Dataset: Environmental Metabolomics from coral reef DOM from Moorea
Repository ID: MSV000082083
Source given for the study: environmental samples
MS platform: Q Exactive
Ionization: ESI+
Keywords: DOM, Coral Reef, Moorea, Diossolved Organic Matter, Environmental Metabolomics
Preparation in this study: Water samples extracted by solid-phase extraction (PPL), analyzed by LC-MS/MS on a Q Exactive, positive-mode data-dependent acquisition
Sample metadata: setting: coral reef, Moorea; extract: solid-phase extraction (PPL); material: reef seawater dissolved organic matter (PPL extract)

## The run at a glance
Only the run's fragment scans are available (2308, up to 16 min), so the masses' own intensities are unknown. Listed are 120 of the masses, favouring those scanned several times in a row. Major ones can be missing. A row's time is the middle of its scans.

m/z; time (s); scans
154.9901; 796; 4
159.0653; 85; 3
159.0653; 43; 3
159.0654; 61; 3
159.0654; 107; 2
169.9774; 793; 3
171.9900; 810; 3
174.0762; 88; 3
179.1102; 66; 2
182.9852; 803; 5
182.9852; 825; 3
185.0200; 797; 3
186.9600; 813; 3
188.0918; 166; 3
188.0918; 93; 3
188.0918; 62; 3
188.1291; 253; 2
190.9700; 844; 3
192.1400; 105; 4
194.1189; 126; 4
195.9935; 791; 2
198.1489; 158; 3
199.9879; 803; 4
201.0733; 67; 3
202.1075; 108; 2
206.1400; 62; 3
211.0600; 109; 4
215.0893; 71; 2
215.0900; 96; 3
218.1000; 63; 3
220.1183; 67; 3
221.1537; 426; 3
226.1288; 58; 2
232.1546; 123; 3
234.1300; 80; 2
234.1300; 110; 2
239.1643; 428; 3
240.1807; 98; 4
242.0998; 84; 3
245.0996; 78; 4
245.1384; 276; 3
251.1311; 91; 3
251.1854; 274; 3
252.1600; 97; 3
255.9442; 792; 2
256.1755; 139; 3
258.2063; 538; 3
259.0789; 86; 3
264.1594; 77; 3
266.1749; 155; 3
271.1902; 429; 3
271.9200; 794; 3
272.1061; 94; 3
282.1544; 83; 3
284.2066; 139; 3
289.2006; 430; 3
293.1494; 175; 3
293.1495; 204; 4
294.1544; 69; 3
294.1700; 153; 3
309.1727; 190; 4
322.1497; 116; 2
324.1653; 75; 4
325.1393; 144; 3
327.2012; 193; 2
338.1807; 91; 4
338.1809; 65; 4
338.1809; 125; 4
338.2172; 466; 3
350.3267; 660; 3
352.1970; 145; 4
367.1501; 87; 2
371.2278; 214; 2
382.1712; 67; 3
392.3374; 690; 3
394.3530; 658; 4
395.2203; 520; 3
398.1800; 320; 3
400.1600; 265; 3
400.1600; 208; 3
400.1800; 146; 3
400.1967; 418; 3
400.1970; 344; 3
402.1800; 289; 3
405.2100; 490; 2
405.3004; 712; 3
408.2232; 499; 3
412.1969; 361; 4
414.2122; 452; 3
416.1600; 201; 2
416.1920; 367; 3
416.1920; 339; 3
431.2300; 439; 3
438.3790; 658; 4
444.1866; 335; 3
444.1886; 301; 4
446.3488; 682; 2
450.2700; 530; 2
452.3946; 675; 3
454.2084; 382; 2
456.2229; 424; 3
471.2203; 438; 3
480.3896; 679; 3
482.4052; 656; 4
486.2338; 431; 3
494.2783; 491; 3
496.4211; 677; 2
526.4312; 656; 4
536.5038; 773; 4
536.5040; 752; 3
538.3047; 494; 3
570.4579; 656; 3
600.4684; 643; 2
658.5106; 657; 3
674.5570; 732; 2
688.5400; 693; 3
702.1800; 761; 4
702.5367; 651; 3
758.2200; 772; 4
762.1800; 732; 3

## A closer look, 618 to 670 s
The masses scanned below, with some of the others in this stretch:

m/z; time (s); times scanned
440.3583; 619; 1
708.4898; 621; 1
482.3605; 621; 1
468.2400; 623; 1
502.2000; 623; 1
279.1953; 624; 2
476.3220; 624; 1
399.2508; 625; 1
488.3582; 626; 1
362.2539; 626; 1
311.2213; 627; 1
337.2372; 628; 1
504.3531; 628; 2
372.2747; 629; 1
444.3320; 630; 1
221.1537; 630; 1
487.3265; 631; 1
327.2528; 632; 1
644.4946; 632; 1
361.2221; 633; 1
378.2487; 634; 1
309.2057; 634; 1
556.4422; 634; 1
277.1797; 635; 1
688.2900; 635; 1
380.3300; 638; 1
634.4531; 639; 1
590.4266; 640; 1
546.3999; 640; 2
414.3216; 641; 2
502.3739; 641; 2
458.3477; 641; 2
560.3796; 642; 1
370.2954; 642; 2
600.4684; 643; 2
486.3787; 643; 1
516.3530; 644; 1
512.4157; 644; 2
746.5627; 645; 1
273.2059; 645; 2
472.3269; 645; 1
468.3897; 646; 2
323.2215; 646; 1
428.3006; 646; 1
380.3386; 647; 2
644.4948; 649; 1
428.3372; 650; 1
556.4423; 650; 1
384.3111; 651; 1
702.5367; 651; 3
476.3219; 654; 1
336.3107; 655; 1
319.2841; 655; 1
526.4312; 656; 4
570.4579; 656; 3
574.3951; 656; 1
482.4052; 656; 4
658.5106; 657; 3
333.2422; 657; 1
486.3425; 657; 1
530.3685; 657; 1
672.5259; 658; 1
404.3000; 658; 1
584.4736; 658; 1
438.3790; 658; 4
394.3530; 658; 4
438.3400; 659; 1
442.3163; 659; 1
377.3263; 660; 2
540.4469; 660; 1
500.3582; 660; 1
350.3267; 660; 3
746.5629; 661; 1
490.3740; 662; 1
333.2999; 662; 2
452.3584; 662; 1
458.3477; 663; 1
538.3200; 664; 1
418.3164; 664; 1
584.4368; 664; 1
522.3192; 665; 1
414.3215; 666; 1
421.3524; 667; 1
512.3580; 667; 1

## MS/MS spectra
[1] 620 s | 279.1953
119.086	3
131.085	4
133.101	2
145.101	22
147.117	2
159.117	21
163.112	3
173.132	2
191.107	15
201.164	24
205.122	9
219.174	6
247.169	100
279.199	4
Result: Ion formula C17H27O3+; adduct and structure open. (p = 1.00).
Peak assignments: 279.199 precursor | 247.169 C16H23O2+ (loss of CH4O) | 219.174 C15H23O+ (loss of C2H4O2) | 205.122 C13H17O2+ (loss of C4H10O) | 201.164 C15H21+ (loss of C2H6O3) | 191.107 C12H15O2+ (loss of C5H12O) | 159.117 C12H15+ | 145.101 C11H13+

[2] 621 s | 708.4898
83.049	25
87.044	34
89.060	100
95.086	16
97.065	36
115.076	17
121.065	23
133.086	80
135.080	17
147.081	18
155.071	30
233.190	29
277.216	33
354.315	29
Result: Ion formula C36H70NO12+; adduct and structure open. A better scan would help confirm this. (p = 0.95).
Peak assignments: 354.315 C25H40N+ | 277.216 C18H29O2+ | 233.190 C16H25O+ | 155.071 C8H11O3+ | 147.081 C10H11O+ | 135.080 C9H11O+ | 133.086 C6H13O3+ | 121.065 C8H9O+ | 115.076 C6H11O2+ | 97.065 C6H9O+ | 95.086 C7H11+ | 89.060 C4H9O2+ | 87.044 C4H7O2+ | 83.049 C5H7O+

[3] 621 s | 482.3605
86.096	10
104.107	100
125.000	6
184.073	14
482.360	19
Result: Likely the lipid LPC O-16:0 (C24H52NO6P, [M+H]+). (p = 0.84).
Peak assignments: 482.360 precursor | 184.073 C5H15NO4P+ | 125.000 C2H6O4P+ | 104.107 C5H14NO+ | 86.096 C5H12N+

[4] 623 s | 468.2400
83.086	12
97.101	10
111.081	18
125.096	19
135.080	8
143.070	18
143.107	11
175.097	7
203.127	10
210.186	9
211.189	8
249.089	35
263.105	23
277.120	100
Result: By mass alone: 143.107 C8H15O2+, 143.070 C7H11O3+, 135.080 C9H11O+, 125.096 C8H13O+, 111.081 C7H11O+, 97.101 C7H13+, 83.086 C6H11+. No formula scored well. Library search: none.

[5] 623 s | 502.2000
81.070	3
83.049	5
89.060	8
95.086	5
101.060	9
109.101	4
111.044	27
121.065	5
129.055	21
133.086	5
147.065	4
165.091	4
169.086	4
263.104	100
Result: By mass alone: 133.086 C6H13O3+, 129.055 C6H9O3+, 111.044 C6H7O2+, 101.060 C5H9O2+, 89.060 C4H9O2+. Formula candidates: C26H33NO7P+ 0.14. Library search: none.

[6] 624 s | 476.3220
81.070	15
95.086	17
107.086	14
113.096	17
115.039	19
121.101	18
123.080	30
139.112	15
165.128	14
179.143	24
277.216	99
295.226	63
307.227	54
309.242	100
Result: Ion C24H46NO8+, likely [M+NH4]+ of C24H42O8; structure open. A better scan would help confirm this. (p = 0.73).
Peak assignments: 309.242 C19H33O3+ | 295.226 C18H31O3+ | 179.143 C12H19O+ | 165.128 C11H17O+ | 139.112 C9H15O+ | 123.080 C8H11O+ | 121.101 C9H13+ | 115.039 C5H7O3+ | 113.096 C7H13O+ | 107.086 C8H11+ | 95.086 C7H11+ | 81.070 C6H9+

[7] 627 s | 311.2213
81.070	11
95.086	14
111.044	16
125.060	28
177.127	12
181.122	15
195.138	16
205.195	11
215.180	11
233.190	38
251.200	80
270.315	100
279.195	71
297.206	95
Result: Ion C18H31O4+, likely [M+H]+ of C18H30O4; structure open. (p = 0.81).
Peak assignments: 297.206 C17H29O4+ (loss of CH2) | 279.195 C17H27O3+ (loss of CH4O) | 251.200 C16H27O2+ (loss of C2H4O2) | 233.190 C16H25O+ (loss of C2H6O3) | 215.180 C16H23+ | 205.195 C15H25+ | 195.138 C12H19O2+ | 181.122 C11H17O2+ | 177.127 C12H17O+ | 125.060 C7H9O2+ | 111.044 C6H7O2+ | 95.086 C7H11+ | 81.070 C6H9+

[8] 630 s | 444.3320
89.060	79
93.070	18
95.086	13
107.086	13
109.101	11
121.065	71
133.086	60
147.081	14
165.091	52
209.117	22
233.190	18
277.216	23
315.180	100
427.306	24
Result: Tentatively CC(C)(C)CC(C)(C)c1ccc(OCCOCCOCCOCCOCCO)cc1 (C24H42O6, [M+NH4]+). (p = 0.55).
Peak assignments: 427.306 C24H43O6+ (loss of NH3) | 315.180 C16H27O6+ | 233.190 C16H25O+ | 209.117 C12H17O3+ | 165.091 C10H13O2+ | 147.081 C10H11O+ | 121.065 C8H9O+ | 109.101 C8H13+ | 107.086 C8H11+ | 95.086 C7H11+ | 93.070 C7H9+
Chance of each structure for C24H42O6 [M+NH4]+: CC(C)(C)CC(C)(C)c1ccc(OCCOCCOCCOCCOCCO)cc1, p=55% | none of these, p=45%

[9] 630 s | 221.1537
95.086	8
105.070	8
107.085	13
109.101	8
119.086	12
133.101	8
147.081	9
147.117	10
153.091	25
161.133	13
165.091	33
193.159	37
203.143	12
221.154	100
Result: Ion C14H21O2+, likely [M+H]+ of C14H20O2; structure open. (p = 0.93).
Peak assignments: 221.154 precursor | 203.143 C14H19O+ (loss of H2O) | 193.159 C13H21O+ (loss of CO) | 165.091 C10H13O2+ (loss of C4H8) | 161.133 C12H17+ (loss of C2H4O2) | 153.091 C9H13O2+ (loss of C5H8) | 147.117 C11H15+ (loss of C3H6O2) | 147.081 C10H11O+ (loss of C4H10O) | 133.101 C10H13+ (loss of C4H8O2) | 119.086 C9H11+ | 109.101 C8H13+ | 107.085 C8H11+ | 105.070 C8H9+ | 95.086 C7H11+

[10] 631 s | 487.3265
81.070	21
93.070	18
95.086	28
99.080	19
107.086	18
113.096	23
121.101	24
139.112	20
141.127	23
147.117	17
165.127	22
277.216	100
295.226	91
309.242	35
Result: Formula candidates: C26H47O8+ 0.86. Top candidate: [M+H]+ of C26H46O8. If C26H47O8+: assigned ions: 309.242 C19H33O3+, 295.226 C18H31O3+, 277.216 C18H29O2+, 165.127 C11H17O+, 147.117 C11H15+, 141.127 C9H17O+, 139.112 C9H15O+, 121.101 C9H13+, 113.096 C7H13O+, 107.086 C8H11+, 99.080 C6H11O+, 95.086 C7H11+, 93.070 C7H9+, 81.070 C6H9+. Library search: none.

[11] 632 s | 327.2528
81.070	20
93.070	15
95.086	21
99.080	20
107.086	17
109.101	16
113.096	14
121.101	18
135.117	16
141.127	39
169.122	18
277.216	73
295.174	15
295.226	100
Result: Ion C19H35O4+, likely [M+H]+ of C19H34O4; structure open. (p = 0.96). Likely class: Fatty Acyls.
Peak assignments: 295.226 C18H31O3+ (loss of CH4O) | 277.216 C18H29O2+ | 169.122 C10H17O2+ | 141.127 C9H17O+ | 135.117 C10H15+ | 121.101 C9H13+ | 113.096 C7H13O+ | 109.101 C8H13+ | 107.086 C8H11+ | 99.080 C6H11O+ | 95.086 C7H11+ | 93.070 C7H9+ | 81.070 C6H9+
Chance of each structure for C19H34O4 [M+H]+: methyl 9,12-dioxooctadecanoate, CCCCCCC(=O)CCC(=O)CCCCCCCC(=O)OC, p=22% | methyl 8,11-dioxooctadecanoate, CCCCCCCC(=O)CCC(=O)CCCCCCC(=O)OC, p=3% | none of these, p=75%

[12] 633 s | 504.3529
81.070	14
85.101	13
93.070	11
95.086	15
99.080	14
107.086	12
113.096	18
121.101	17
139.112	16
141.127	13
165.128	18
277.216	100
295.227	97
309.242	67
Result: Ion C26H50NO8+, likely [M+NH4]+ of C26H46O8; structure open. (p = 0.87).
Peak assignments: 309.242 C19H33O3+ | 295.227 C18H31O3+ | 277.216 C18H29O2+ | 165.128 C11H17O+ | 141.127 C9H17O+ | 139.112 C9H15O+ | 121.101 C9H13+ | 113.096 C7H13O+ | 107.086 C8H11+ | 99.080 C6H11O+ | 95.086 C7H11+ | 93.070 C7H9+ | 85.101 C6H13+ | 81.070 C6H9+

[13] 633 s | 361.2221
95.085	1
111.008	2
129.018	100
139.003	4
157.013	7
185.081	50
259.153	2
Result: [M+H]+ of Tributyl citrate (C18H32O7); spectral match. CCCCOC(=O)CC(O)(CC(=O)OCCCC)C(=O)OCCCC. (Carboxylic acids and derivatives).
Peak assignments: 185.081 C9H13O4+ | 157.013 C6H5O5+ | 129.018 C5H5O4+ | 111.008 C5H3O3+

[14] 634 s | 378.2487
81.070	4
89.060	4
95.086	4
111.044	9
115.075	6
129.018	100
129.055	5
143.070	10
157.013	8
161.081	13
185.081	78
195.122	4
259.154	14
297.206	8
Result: Elutes with scan 13, and together they fit one molecule, C18H32O7, as [M+H]+ there and [M+NH4]+ here. Tentatively Tributyl citrate, CCCCOC(=O)CC(O)(CC(=O)OCCCC)C(=O)OCCCC (C18H32O7, [M+NH4]+). (p = 0.59). Likely class: Carboxylic acids and derivatives.
Peak assignments: 297.206 C17H29O4+ | 259.154 C13H23O5+ | 185.081 C9H13O4+ | 161.081 C7H13O4+ | 157.013 C6H5O5+ | 143.070 C7H11O3+ | 129.055 C6H9O3+ | 129.018 C5H5O4+ | 115.075 C6H11O2+ | 111.044 C6H7O2+ | 81.070 C6H9+
Chance of each structure for C18H32O7 [M+NH4]+: Tributyl citrate, CCCCOC(=O)CC(O)(CC(=O)OCCCC)C(=O)OCCCC, p=59% | tris(2-methylpropyl) 2-hydroxypropane-1,2,3-tricarboxylate, CC(C)COC(=O)CC(O)(CC(=O)OCC(C)C)C(=O)OCC(C)C, p=10% | CCCCOC(=O)CC(O)(CC(=O)OCC(C)C)C(=O)OCC(C)C, p=4% | none of these, p=27%

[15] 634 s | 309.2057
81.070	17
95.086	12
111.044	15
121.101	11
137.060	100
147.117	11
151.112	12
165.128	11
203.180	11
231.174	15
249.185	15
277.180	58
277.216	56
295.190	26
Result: Ion C18H29O4+, likely [M+H]+ of C18H28O4; structure open. (p = 0.77).
Peak assignments: 295.190 C17H27O4+ (loss of CH2) | 277.180 C17H25O3+ (loss of CH4O) | 249.185 C16H25O2+ (loss of C2H4O2) | 231.174 C16H23O+ (loss of C2H6O3) | 203.180 C15H23+ | 165.128 C11H17O+ | 151.112 C10H15O+ | 147.117 C11H15+ | 137.060 C8H9O2+ | 121.101 C9H13+ | 111.044 C6H7O2+ | 95.086 C7H11+ | 81.070 C6H9+

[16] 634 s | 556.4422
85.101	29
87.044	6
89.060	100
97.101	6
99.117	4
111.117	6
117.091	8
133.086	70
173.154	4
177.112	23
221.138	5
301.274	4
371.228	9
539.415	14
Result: Tentatively Octaethylene glycol monododecyl ether, CCCCCCCCCCCCOCCOCCOCCOCCOCCOCCOCCOCCO or a related isomer (C28H58O9, [M+NH4]+). (p = 0.58). Likely class: Organooxygen compounds.
Peak assignments: 539.415 C28H59O9+ (loss of NH3) | 371.228 C16H35O9+ | 301.274 C18H37O3+ | 221.138 C10H21O5+ | 177.112 C8H17O4+ | 173.154 C10H21O2+ | 133.086 C6H13O3+ | 117.091 C6H13O2+ | 111.117 C8H15+ | 99.117 C7H15+ | 97.101 C7H13+ | 89.060 C4H9O2+ | 87.044 C4H7O2+ | 85.101 C6H13+

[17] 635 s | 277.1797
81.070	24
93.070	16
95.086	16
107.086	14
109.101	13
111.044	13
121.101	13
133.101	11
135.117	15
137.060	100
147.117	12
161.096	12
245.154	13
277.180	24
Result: Ion formula C17H25O3+; adduct and structure open. (p = 1.00).
Peak assignments: 277.180 precursor | 245.154 C16H21O2+ (loss of CH4O) | 161.096 C11H13O+ | 147.117 C11H15+ | 137.060 C8H9O2+ | 135.117 C10H15+ | 133.101 C10H13+ | 121.101 C9H13+ | 111.044 C6H7O2+ | 109.101 C8H13+ | 107.086 C8H11+ | 95.086 C7H11+ | 93.070 C7H9+ | 81.070 C6H9+

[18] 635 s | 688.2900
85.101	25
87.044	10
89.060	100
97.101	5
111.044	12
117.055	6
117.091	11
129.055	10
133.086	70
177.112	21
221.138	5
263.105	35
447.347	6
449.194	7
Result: By mass alone: 133.086 C6H13O3+, 129.055 C6H9O3+, 117.091 C6H13O2+, 117.055 C5H9O3+, 111.044 C6H7O2+, 97.101 C7H13+, 89.060 C4H9O2+, 87.044 C4H7O2+, 85.101 C6H13+. Possible markers: 133.086 (polyethylene glycol unit), 89.060 (polyethylene glycol unit). No formula scored well. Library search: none.

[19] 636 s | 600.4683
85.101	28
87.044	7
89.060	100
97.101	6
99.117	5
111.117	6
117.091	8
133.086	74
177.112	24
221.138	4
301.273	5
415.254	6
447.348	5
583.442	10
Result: Tentatively CCCCCCCCCCOCC(C)OCC(C)OCCOCCOCCOCCOCCOCCOCCO or a related isomer (C30H62O10, [M+NH4]+). (p = 0.50). Likely class: Organooxygen compounds.
Peak assignments: 583.442 C30H63O10+ (loss of NH3) | 415.254 C18H39O10+ | 301.273 C18H37O3+ | 221.138 C10H21O5+ | 177.112 C8H17O4+ | 133.086 C6H13O3+ | 117.091 C6H13O2+ | 111.117 C8H15+ | 99.117 C7H15+ | 97.101 C7H13+ | 89.060 C4H9O2+ | 87.044 C4H7O2+ | 85.101 C6H13+

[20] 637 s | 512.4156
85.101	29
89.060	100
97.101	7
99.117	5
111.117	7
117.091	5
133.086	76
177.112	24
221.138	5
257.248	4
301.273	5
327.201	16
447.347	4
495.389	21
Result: [M+NH4]+ of C26H54O8; probably Dodecylheptaglycol, CCCCCCCCCCCCOCCOCCOCCOCCOCCOCCOCCO or a near isomer. (p = 0.70). Likely class: Organooxygen compounds.
Peak assignments: 495.389 C26H55O8+ (loss of NH3) | 327.201 C14H31O8+ | 257.248 C16H33O2+ | 221.138 C10H21O5+ | 177.112 C8H17O4+ | 133.086 C6H13O3+ | 117.091 C6H13O2+ | 111.117 C8H15+ | 99.117 C7H15+ | 97.101 C7H13+ | 89.060 C4H9O2+ | 85.101 C6H13+

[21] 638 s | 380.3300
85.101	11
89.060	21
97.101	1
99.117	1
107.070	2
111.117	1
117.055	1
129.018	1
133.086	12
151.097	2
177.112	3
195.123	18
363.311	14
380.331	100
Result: By mass alone: 151.097 C6H15O4+, 133.086 C6H13O3+, 117.055 C5H9O3+, 107.070 C4H11O3+, 99.117 C7H15+, 97.101 C7H13+, 89.060 C4H9O2+, 85.101 C6H13+. Possible markers: 133.086 (polyethylene glycol unit), 89.060 (polyethylene glycol unit). No formula scored well. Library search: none.

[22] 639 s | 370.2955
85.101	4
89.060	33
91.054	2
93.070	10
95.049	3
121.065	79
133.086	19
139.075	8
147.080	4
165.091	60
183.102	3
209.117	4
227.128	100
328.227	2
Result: Ion C21H40NO4+, likely [M+NH4]+ of C21H36O4; structure open. (p = 0.99). Likely class: Phenol ethers.
Peak assignments: 227.128 C12H19O4+ | 165.091 C10H13O2+ | 147.080 C10H11O+ | 139.075 C8H11O2+ | 121.065 C8H9O+ | 93.070 C7H9+
Chance of each structure for C21H36O4 [M+NH4]+: CCCCCCC(C)(C)c1ccc(OCCOCCOCCO)cc1, p=29% | none of these, p=71%

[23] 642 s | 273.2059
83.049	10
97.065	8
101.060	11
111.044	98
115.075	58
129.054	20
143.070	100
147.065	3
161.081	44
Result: Ion C15H29O4+, likely [M+H]+ of C15H28O4; structure open. (p = 0.99). Likely class: Fatty Acyls.
Peak assignments: 161.081 C7H13O4+ | 143.070 C7H11O3+ | 129.054 C6H9O3+ | 115.075 C6H11O2+ | 111.044 C6H7O2+ | 101.060 C5H9O2+ | 97.065 C6H9O+ | 83.049 C5H7O+

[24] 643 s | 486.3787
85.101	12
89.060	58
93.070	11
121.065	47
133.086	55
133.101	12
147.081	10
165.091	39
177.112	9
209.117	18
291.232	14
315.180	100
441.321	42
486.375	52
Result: Neutral losses: C2H7N to 441.321. Formula candidates: C27H52NO6+ 0.84. If C27H52NO6+: fragments: 441.321 C25H45O6+, 315.180 C16H27O6+, 209.117 C12H17O3+, 165.091 C10H13O2+, 147.081 C10H11O+, 133.101 C10H13+, 121.065 C8H9O+, 93.070 C7H9+, 85.101 C6H13+. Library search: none.

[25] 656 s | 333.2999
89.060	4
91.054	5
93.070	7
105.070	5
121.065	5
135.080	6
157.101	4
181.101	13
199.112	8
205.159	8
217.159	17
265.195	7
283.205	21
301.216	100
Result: Tentative composition C19H41O4+. Some main peaks are unassigned, so the spectrum may be mixed.

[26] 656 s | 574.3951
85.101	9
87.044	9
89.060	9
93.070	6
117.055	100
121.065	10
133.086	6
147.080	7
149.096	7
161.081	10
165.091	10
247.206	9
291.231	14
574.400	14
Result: Tentatively CCCCCCCCCc1ccc(OCCOCCOCCOCCOCCOCCOCC(=O)OC)cc1 or a related isomer (C30H52O9, [M+NH4]+). (p = 0.52). Likely class: Phenol ethers.
Peak assignments: 574.400 precursor | 291.231 C19H31O2+ | 247.206 C17H27O+ | 165.091 C10H13O2+ | 161.081 C7H13O4+ | 149.096 C10H13O+ | 147.080 C10H11O+ | 133.086 C6H13O3+ | 121.065 C8H9O+ | 117.055 C5H9O3+ | 93.070 C7H9+ | 89.060 C4H9O2+ | 87.044 C4H7O2+ | 85.101 C6H13+
Chance of each structure for C30H52O9 [M+NH4]+: CCCCCCCCCc1ccc(OCCOCCOCCOCCOCCOCCOCC(=O)OC)cc1, p=41% | CCCCCCCCCc1ccc(OCCOCCOCCOCCOCCOCCOCCC(=O)O)cc1, p=19% | none of these, p=40%

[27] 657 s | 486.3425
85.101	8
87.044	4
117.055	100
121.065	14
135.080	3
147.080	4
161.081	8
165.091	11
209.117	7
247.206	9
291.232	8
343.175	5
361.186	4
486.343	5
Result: Tentatively CCCCCCCCCc1ccc(OCCOCCOCCOCCOCC(=O)OC)cc1 or a related isomer (C26H44O7, [M+NH4]+). (p = 0.51).
Peak assignments: 486.343 precursor | 343.175 C17H27O7+ | 291.232 C19H31O2+ | 247.206 C17H27O+ | 209.117 C12H17O3+ | 165.091 C10H13O2+ | 161.081 C7H13O4+ | 121.065 C8H9O+ | 117.055 C5H9O3+ | 85.101 C6H13+

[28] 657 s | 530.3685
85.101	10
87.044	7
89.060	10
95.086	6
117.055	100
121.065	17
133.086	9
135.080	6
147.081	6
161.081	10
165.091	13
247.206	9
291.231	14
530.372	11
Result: Tentatively CCCCCCCCCc1ccc(OCCOCCOCCOCCOCCOCC(=O)OC)cc1 or a related isomer (C28H48O8, [M+NH4]+). (p = 0.51).
Peak assignments: 530.372 precursor | 291.231 C19H31O2+ | 247.206 C17H27O+ | 165.091 C10H13O2+ | 161.081 C7H13O4+ | 147.081 C10H11O+ | 135.080 C9H11O+ | 121.065 C8H9O+ | 117.055 C5H9O3+ | 95.086 C7H11+ | 87.044 C4H7O2+ | 85.101 C6H13+
Chance of each structure for C28H48O8 [M+NH4]+: CCCCCCCCCc1ccc(OCCOCCOCCOCCOCCOCC(=O)OC)cc1, p=27% | CCCCCCC(C)(C)c1ccc(OCCOCCOCCOCCOCCOCC(=O)OC)cc1 (in silico), p=9% | none of these, p=64%

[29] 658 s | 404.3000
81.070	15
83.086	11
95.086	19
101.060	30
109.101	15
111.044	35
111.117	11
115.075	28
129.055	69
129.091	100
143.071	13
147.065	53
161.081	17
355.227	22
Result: Ion C21H42NO6+, likely [M+NH4]+ of C21H38O6; structure open. A better scan would help confirm this. (p = 0.84).
Peak assignments: 161.081 C7H13O4+ | 147.065 C6H11O4+ | 143.071 C7H11O3+ | 129.091 C7H13O2+ | 129.055 C6H9O3+ | 115.075 C6H11O2+ | 111.117 C8H15+ | 111.044 C6H7O2+ | 109.101 C8H13+ | 101.060 C5H9O2+ | 95.086 C7H11+ | 83.086 C6H11+ | 81.070 C6H9+

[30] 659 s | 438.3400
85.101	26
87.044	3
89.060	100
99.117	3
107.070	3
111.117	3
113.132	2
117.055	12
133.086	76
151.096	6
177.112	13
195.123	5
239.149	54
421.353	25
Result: Tentative composition C22H48NO7+. (p = 0.53).
Peak assignments: 239.149 C10H23O6+ | 195.123 C8H19O5+ | 177.112 C8H17O4+ | 151.096 C6H15O4+ | 133.086 C6H13O3+ | 117.055 C5H9O3+ | 89.060 C4H9O2+ | 85.101 C6H13+

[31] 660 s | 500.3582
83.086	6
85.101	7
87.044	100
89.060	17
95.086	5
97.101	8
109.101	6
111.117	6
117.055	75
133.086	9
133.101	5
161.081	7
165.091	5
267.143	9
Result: Tentative composition C27H50NO7+. (p = 0.85).
Peak assignments: 267.143 C11H23O7+ | 165.091 C10H13O2+ | 161.081 C7H13O4+ | 133.101 C10H13+ | 117.055 C5H9O3+ | 111.117 C8H15+ | 109.101 C8H13+ | 97.101 C7H13+ | 95.086 C7H11+ | 87.044 C4H7O2+ | 85.101 C6H13+ | 83.086 C6H11+

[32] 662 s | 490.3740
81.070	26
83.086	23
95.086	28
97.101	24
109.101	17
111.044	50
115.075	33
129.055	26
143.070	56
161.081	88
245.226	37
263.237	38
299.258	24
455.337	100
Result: Tentatively CCCCCCCCC(O)C(CCCCCCCC(=O)OCC)OC(=O)CCCCC(=O)O or a related isomer (C26H48O7, [M+NH4]+). (p = 0.50).
Peak assignments: 455.337 C26H47O6+ (loss of H2O + NH3) | 299.258 C18H35O3+ | 263.237 C18H31O+ | 245.226 C18H29+ | 161.081 C7H13O4+ | 143.070 C7H11O3+ | 129.055 C6H9O3+ | 115.075 C6H11O2+ | 111.044 C6H7O2+ | 109.101 C8H13+ | 97.101 C7H13+ | 95.086 C7H11+ | 83.086 C6H11+ | 81.070 C6H9+

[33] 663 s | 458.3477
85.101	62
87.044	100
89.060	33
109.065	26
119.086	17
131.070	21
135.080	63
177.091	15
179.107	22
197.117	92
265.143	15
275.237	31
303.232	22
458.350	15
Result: Ion C25H48NO6+, likely [M+NH4]+ of C25H44O6; structure open. A better scan would help confirm this. (p = 0.89).
Peak assignments: 458.350 precursor | 197.117 C11H17O3+ | 179.107 C11H15O2+ | 177.091 C11H13O2+ | 135.080 C9H11O+ | 131.070 C6H11O3+ | 119.086 C9H11+ | 109.065 C7H9O+ | 87.044 C4H7O2+ | 85.101 C6H13+

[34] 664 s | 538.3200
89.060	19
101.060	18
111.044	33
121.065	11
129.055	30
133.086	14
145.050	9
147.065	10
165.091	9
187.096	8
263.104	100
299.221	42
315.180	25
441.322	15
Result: By mass alone: 147.065 C6H11O4+, 145.050 C6H9O4+, 133.086 C6H13O3+, 129.055 C6H9O3+, 121.065 C8H9O+, 111.044 C6H7O2+, 101.060 C5H9O2+, 89.060 C4H9O2+. Possible markers: 89.060 (polyethylene glycol unit). No formula scored well. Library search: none.

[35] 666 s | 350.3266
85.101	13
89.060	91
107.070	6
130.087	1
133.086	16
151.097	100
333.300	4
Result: Tentatively 2-[2-(2-tridecoxyethoxy)ethoxy]ethanol, CCCCCCCCCCCCCOCCOCCOCCO or a related isomer (C19H40O4, [M+NH4]+). (p = 0.50). Likely class: Organooxygen compounds.
Peak assignments: 151.097 C6H15O4+ | 107.070 C4H11O3+ | 85.101 C6H13+

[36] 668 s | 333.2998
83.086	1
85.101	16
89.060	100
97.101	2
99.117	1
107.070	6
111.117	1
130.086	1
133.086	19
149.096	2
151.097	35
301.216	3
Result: Elutes with scan 35, and together they fit one molecule, C19H40O4, as [M+NH4]+ there and [M+H]+ here. Tentatively 2-[2-(2-tridecoxyethoxy)ethoxy]ethanol, CCCCCCCCCCCCCOCCOCCOCCO or a related isomer (C19H40O4, [M+H]+). (p = 0.62). Likely class: Organooxygen compounds.
Peak assignments: 151.097 C6H15O4+ | 107.070 C4H11O3+ | 85.101 C6H13+

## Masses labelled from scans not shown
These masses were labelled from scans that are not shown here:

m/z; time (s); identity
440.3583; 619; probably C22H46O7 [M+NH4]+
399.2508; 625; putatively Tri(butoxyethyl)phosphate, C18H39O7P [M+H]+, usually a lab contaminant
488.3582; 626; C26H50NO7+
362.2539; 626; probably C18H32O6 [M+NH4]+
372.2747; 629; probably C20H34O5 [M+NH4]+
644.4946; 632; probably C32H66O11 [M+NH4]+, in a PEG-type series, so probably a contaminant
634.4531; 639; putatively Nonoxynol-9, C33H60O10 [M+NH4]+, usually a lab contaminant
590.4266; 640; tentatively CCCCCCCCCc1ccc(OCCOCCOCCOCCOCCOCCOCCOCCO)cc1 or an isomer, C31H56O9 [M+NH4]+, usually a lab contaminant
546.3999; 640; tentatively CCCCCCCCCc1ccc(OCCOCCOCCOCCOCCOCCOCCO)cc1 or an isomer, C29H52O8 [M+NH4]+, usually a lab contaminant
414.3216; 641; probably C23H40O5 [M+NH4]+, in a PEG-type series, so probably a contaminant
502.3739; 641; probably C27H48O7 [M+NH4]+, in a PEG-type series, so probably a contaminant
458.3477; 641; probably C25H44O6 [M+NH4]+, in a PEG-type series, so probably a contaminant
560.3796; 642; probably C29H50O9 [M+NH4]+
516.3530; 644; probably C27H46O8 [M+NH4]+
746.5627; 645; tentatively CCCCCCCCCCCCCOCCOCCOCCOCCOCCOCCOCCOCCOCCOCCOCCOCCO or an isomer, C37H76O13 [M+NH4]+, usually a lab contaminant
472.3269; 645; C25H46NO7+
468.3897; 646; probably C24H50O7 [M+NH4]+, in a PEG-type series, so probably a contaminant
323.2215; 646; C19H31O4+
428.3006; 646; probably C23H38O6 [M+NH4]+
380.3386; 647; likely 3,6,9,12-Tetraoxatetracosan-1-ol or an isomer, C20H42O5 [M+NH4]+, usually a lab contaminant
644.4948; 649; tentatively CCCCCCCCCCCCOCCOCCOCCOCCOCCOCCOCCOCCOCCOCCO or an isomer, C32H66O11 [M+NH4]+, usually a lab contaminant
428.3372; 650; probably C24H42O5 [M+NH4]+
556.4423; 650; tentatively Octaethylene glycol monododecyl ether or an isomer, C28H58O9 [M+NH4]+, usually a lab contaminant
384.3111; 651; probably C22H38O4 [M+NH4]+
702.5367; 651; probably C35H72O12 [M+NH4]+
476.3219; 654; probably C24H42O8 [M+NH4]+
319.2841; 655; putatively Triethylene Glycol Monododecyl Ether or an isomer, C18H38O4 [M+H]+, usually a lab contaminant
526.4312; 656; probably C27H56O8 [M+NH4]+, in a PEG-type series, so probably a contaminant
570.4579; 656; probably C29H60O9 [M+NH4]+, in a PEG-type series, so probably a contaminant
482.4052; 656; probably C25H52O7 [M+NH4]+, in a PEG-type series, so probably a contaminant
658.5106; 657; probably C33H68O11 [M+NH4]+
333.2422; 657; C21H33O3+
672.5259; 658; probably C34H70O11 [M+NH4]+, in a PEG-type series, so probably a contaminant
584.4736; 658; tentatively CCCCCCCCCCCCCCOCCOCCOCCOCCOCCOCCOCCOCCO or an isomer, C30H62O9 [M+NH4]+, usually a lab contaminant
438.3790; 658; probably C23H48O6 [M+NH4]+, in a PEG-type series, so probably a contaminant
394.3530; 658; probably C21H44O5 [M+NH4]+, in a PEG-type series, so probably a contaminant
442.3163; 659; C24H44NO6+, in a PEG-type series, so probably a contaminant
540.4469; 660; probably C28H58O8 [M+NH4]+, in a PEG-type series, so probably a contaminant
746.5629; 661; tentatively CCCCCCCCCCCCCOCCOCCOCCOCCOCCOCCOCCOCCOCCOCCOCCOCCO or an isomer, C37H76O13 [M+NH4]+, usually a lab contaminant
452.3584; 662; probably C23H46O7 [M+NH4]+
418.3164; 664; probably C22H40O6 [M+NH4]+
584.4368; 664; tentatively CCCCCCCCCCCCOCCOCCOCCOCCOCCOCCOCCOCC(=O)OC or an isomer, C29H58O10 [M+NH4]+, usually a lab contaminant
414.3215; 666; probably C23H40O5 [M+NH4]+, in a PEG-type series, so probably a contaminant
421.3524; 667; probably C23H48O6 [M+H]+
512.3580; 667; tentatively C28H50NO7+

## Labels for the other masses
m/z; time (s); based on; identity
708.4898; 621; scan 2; probably C36H70NO12+
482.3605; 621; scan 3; likely LPC O-16:0, C24H52NO6P [M+H]+
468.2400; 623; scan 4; unassigned
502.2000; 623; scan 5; unassigned
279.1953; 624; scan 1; C17H27O3+
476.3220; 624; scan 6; probably C24H42O8 [M+NH4]+
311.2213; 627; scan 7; probably C18H30O4 [M+H]+
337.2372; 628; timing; probably [M+H-H2O]+ of the molecule that gives 372.2747 (C20H34O5)
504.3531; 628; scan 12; probably C26H46O8 [M+NH4]+
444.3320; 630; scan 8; tentatively CC(C)(C)CC(C)(C)c1ccc(OCCOCCOCCOCCOCCO)cc1, C24H42O6 [M+NH4]+, usually a lab contaminant
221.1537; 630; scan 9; probably C14H20O2 [M+H]+
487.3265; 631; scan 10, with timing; probably [M+H]+ of the molecule that gives 504.3531 (C26H46O8)
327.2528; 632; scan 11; probably C19H34O4 [M+H]+
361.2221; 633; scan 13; putatively Tributyl citrate, C18H32O7 [M+H]+, usually a lab contaminant
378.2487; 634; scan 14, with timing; probably [M+NH4]+ of the molecule that gives 361.2221 (putatively Tributyl citrate), usually a lab contaminant
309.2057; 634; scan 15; probably C18H28O4 [M+H]+
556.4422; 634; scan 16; tentatively Octaethylene glycol monododecyl ether or an isomer, C28H58O9 [M+NH4]+, usually a lab contaminant
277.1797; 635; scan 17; C17H25O3+
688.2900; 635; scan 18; unassigned
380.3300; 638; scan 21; unassigned
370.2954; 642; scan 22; probably C21H36O4 [M+NH4]+, in a PEG-type series, so probably a contaminant
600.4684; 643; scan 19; tentatively CCCCCCCCCCOCC(C)OCC(C)OCCOCCOCCOCCOCCOCCOCCO or an isomer, C30H62O10 [M+NH4]+, usually a lab contaminant
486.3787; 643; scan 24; unassigned
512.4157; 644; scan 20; likely Dodecylheptaglycol or an isomer, C26H54O8 [M+NH4]+, usually a lab contaminant
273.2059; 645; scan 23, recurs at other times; probably C15H28O4 [M+H]+ (perhaps background, or a peak's tail)
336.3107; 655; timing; probably [M+NH4]+ of the molecule that gives 319.2841 (putatively Triethylene Glycol Monododecyl Ether or an isomer), usually a lab contaminant
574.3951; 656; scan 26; tentatively CCCCCCCCCc1ccc(OCCOCCOCCOCCOCCOCCOCC(=O)OC)cc1 or an isomer, C30H52O9 [M+NH4]+, usually a lab contaminant
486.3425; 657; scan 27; tentatively CCCCCCCCCc1ccc(OCCOCCOCCOCCOCC(=O)OC)cc1 or an isomer, C26H44O7 [M+NH4]+, usually a lab contaminant
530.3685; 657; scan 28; tentatively CCCCCCCCCc1ccc(OCCOCCOCCOCCOCCOCC(=O)OC)cc1 or an isomer, C28H48O8 [M+NH4]+, usually a lab contaminant
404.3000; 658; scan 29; probably C21H38O6 [M+NH4]+
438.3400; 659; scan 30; tentatively C22H48NO7+
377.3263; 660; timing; probably [M+H]+ of the molecule that gives 394.3530 (C21H44O5), in a PEG-type series, so probably a contaminant
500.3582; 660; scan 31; tentatively C27H50NO7+
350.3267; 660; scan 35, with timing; probably [M+NH4]+ of the molecule that gives 333.2999 (tentatively 2-[2-(2-tridecoxyethoxy)ethoxy]ethanol or an isomer), usually a lab contaminant
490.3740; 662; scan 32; tentatively CCCCCCCCC(O)C(CCCCCCCC(=O)OCC)OC(=O)CCCCC(=O)O or an isomer, C26H48O7 [M+NH4]+
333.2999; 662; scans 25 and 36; tentatively 2-[2-(2-tridecoxyethoxy)ethoxy]ethanol or an isomer, C19H40O4 [M+H]+, usually a lab contaminant
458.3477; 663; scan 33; probably C25H44O6 [M+NH4]+, in a PEG-type series, so probably a contaminant
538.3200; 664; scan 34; unassigned
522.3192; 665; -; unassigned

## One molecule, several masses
- At 628 s, 2 masses probably come from one molecule, C26H46O8: 504.3531 [M+NH4]+ and 487.3265 [M+H]+.
- At 629 s, 2 masses probably come from one molecule, C20H34O5: 372.2747 [M+NH4]+ and 337.2372 [M+H-H2O]+.
- At 633 s, 2 masses probably come from one molecule, putatively Tributyl citrate (C18H32O7), usually a lab contaminant: 361.2221 [M+H]+ and 378.2487 [M+NH4]+.
- At 655 s, 2 masses probably come from one molecule, putatively Triethylene Glycol Monododecyl Ether or an isomer (C18H38O4), usually a lab contaminant: 319.2841 [M+H]+ and 336.3107 [M+NH4]+.
- At 658 s, 2 masses probably come from one molecule, C21H44O5, in a PEG-type series, so probably a contaminant: 394.3530 [M+NH4]+ and 377.3263 [M+H]+.
- At 662 s, 2 masses probably come from one molecule, tentatively 2-[2-(2-tridecoxyethoxy)ethoxy]ethanol or an isomer (C19H40O4), usually a lab contaminant: 333.2999 [M+H]+ and 350.3267 [M+NH4]+.